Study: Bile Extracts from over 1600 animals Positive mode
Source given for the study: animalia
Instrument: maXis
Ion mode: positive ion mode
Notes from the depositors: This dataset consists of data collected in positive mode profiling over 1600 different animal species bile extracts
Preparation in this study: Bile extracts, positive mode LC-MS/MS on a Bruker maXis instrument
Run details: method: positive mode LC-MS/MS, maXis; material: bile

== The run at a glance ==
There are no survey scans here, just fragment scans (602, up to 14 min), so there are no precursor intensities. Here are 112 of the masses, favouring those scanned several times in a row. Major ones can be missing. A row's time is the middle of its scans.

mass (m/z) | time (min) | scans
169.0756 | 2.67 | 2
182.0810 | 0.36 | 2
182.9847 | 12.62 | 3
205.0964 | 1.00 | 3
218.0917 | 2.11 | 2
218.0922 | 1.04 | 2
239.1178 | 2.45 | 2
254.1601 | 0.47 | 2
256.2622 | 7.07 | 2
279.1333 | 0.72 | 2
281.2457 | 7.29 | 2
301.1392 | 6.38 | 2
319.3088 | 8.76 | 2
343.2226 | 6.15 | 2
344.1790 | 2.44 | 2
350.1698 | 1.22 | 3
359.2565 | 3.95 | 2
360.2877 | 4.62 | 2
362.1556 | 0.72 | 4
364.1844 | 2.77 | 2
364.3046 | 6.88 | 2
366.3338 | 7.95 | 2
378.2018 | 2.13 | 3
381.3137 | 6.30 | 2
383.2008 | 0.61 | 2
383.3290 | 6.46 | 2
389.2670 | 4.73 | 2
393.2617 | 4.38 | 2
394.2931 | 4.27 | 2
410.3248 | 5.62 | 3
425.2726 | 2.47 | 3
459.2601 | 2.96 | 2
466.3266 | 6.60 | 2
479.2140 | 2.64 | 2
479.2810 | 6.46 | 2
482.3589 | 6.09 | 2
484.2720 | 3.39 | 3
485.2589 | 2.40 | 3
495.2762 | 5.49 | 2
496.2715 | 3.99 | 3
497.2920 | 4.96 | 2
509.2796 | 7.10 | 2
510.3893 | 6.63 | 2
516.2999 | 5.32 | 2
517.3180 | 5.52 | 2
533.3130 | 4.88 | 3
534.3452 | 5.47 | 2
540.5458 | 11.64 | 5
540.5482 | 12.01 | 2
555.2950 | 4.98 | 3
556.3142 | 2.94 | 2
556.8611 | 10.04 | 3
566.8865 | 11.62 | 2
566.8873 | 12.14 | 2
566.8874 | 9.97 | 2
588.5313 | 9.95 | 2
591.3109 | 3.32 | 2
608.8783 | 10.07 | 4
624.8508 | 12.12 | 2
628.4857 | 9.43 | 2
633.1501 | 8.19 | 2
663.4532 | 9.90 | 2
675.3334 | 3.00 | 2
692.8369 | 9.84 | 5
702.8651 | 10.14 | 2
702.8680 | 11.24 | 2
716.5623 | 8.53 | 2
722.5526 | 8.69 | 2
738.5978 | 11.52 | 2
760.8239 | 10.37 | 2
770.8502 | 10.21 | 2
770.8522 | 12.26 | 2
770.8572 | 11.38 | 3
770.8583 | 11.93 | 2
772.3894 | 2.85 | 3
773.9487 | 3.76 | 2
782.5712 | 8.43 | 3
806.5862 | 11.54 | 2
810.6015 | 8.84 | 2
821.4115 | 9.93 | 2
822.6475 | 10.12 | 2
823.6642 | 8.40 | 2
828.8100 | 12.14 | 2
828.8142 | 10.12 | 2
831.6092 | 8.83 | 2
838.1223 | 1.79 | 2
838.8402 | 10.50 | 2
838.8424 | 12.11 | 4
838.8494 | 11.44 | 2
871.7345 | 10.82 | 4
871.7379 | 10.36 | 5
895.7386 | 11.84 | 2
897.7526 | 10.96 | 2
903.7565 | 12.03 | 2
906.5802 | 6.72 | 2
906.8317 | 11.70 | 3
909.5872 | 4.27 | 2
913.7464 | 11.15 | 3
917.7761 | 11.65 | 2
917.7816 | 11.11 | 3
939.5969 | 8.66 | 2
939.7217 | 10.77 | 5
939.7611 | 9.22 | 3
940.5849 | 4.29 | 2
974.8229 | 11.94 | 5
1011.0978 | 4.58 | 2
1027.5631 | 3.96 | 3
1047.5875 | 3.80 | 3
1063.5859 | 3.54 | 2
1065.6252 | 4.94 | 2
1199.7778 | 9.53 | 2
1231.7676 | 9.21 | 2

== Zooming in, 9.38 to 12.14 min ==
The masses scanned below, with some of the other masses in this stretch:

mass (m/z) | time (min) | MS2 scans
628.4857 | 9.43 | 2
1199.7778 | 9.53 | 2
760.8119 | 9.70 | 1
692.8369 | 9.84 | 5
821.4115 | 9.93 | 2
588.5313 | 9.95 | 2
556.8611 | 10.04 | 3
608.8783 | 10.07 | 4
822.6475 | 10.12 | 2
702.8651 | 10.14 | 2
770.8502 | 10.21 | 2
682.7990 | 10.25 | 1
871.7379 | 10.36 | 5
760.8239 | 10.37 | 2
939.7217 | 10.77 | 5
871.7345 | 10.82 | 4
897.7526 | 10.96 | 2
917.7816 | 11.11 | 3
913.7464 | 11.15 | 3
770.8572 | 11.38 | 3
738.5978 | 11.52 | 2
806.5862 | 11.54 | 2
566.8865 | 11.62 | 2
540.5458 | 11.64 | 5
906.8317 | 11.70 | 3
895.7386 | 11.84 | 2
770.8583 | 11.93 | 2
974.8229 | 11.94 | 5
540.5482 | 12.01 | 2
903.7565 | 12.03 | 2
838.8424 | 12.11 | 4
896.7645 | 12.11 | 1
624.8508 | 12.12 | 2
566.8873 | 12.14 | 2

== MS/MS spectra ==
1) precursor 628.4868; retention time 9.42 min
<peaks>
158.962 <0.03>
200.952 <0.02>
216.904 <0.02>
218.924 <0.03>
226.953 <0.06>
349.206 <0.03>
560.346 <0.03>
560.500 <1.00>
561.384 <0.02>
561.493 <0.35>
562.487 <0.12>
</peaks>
Best ion formula, uncertain: C37H67NNaO5+. This ion alone may not settle the call. (p = 0.55).
Fragment ions: 561.493 C36H65O4+ (loss of CH2NNaO); 562.487 C35H64NO4+ (loss of C2H3NaO)

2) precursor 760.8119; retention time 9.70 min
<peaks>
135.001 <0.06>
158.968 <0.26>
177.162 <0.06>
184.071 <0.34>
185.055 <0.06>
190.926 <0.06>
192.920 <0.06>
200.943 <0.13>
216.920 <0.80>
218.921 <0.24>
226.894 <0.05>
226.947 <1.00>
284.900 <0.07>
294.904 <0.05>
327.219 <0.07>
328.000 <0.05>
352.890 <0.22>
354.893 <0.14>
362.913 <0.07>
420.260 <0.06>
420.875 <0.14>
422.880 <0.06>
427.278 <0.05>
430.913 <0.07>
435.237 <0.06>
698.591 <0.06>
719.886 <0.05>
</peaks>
Probably not a sample metabolite as such: salt cluster ion, C10H10O20ClNa12+. (p = 0.53)

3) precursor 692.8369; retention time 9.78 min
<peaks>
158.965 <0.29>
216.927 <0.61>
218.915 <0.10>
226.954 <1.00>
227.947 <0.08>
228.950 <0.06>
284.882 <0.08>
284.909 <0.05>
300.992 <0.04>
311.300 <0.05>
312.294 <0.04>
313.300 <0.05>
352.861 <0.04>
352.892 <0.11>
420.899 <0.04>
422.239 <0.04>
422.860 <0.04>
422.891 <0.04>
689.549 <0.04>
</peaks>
Likely inorganic or metal-containing ion. (p = 0.80)

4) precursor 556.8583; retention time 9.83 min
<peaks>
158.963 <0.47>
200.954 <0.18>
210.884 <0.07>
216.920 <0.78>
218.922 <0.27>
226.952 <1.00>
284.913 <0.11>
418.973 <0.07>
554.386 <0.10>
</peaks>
Likely inorganic or metal-containing ion. (p = 0.80)

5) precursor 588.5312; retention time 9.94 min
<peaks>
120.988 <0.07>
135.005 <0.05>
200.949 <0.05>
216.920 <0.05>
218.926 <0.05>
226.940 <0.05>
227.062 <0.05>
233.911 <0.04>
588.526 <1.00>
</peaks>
Likely inorganic or metal-containing ion. A better scan would help confirm this. (p = 0.78)

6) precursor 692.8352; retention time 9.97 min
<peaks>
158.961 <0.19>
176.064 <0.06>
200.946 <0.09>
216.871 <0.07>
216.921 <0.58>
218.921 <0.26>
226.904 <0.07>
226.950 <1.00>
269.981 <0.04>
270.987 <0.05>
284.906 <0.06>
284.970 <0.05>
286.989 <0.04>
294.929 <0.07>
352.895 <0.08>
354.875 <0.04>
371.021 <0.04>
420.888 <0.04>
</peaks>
Likely inorganic or metal-containing ion. (p = 0.80)

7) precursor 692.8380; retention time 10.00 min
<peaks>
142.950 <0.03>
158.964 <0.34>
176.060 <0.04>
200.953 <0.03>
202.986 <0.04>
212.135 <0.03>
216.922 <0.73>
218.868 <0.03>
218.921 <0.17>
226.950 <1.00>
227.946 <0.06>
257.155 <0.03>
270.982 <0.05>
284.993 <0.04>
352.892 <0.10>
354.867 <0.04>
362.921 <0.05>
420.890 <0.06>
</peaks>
Likely inorganic or metal-containing ion. (p = 0.80)

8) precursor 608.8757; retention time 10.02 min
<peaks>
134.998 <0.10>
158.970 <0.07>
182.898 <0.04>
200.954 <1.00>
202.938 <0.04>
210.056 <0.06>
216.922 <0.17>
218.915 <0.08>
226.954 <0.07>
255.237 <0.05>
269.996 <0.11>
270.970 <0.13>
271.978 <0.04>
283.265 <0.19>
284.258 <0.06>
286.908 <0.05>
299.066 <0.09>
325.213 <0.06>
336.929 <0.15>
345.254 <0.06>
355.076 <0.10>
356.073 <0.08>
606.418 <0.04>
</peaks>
Likely inorganic or metal-containing ion. A better scan would help confirm this. (p = 0.78)

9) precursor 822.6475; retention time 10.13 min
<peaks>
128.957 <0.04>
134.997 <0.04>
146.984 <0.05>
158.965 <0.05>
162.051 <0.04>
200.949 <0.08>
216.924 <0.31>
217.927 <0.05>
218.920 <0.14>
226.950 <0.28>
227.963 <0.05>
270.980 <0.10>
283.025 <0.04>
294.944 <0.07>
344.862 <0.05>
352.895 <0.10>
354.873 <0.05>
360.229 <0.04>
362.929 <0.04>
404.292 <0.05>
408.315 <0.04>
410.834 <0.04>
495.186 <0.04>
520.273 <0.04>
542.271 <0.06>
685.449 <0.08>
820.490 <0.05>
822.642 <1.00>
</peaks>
Best ion formula, uncertain: C46H89NNaO9+. This ion alone may not settle the call.

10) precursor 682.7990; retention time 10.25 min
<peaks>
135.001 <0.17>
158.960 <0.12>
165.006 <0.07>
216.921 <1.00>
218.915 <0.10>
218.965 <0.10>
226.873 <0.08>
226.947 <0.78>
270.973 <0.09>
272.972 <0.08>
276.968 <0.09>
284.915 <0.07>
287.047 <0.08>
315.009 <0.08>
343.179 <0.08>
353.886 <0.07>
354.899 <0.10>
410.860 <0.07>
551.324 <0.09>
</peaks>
Likely inorganic or metal-containing ion. (p = 0.80)

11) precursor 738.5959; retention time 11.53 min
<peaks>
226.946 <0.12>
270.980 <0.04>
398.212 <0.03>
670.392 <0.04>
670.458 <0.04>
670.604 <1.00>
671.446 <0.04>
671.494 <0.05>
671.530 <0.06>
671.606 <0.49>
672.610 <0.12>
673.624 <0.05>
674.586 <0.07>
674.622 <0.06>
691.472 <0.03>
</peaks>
Formula candidates: C40H85NO8P+, score 0.22.

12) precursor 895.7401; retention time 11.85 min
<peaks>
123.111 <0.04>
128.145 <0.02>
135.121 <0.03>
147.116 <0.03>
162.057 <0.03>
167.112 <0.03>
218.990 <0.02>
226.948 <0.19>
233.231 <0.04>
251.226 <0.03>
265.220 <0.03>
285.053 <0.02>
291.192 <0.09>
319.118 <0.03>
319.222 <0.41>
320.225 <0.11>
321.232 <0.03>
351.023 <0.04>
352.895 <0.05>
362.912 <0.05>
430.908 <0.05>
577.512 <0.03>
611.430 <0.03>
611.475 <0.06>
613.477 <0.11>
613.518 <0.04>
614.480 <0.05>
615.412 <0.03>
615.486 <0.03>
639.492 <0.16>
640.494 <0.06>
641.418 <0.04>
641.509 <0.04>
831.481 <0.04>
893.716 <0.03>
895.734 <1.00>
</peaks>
Low-mass fragments fit 128.145 C8H18N+.

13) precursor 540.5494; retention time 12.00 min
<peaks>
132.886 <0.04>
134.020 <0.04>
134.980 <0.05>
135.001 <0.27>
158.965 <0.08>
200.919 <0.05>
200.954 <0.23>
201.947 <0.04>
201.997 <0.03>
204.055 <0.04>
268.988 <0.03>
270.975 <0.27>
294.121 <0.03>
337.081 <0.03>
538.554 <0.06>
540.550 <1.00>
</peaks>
Likely inorganic or metal-containing ion. (p = 0.80)

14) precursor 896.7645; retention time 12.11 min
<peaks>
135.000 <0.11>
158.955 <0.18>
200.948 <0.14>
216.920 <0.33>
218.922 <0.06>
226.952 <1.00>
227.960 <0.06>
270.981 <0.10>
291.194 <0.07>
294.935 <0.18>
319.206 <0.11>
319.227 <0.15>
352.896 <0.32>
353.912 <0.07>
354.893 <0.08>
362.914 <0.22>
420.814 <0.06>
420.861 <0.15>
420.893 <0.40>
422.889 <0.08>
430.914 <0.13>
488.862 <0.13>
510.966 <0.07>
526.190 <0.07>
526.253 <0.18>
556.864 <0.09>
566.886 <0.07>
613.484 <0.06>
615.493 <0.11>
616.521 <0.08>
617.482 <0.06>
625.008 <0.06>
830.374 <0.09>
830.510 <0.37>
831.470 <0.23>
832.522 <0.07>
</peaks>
Best ion formula, uncertain: C57H102NO6+. Much of the strong signal is not assigned to this ion.

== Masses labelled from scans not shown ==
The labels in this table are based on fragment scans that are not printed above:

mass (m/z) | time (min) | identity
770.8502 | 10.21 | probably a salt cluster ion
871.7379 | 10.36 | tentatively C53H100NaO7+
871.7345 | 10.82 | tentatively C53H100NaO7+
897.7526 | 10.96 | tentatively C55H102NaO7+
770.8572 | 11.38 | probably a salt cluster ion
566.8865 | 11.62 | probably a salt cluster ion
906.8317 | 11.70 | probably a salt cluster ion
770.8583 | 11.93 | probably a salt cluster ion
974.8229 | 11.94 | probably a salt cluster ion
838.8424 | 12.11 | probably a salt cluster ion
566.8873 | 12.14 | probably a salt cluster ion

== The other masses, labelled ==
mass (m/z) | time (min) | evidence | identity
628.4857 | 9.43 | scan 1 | tentatively C37H67NNaO5+
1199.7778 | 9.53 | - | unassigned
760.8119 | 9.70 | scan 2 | probably a salt cluster ion
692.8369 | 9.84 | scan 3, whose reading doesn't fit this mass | unassigned
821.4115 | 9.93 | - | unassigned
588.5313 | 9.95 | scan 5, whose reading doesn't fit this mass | unassigned
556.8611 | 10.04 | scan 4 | probably an inorganic or metal-containing ion
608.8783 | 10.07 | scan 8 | probably an inorganic or metal-containing ion
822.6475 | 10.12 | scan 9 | tentatively C46H89NNaO9+
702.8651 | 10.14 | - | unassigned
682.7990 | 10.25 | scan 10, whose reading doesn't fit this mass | unassigned
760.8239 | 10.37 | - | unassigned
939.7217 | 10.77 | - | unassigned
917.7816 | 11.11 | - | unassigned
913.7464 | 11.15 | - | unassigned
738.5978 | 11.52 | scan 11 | unassigned
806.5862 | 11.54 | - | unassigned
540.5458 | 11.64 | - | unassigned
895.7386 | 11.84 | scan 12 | unassigned
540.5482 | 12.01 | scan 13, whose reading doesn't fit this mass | unassigned
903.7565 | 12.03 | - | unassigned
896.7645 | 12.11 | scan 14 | tentatively C57H102NO6+ (the spectrum may be mixed)
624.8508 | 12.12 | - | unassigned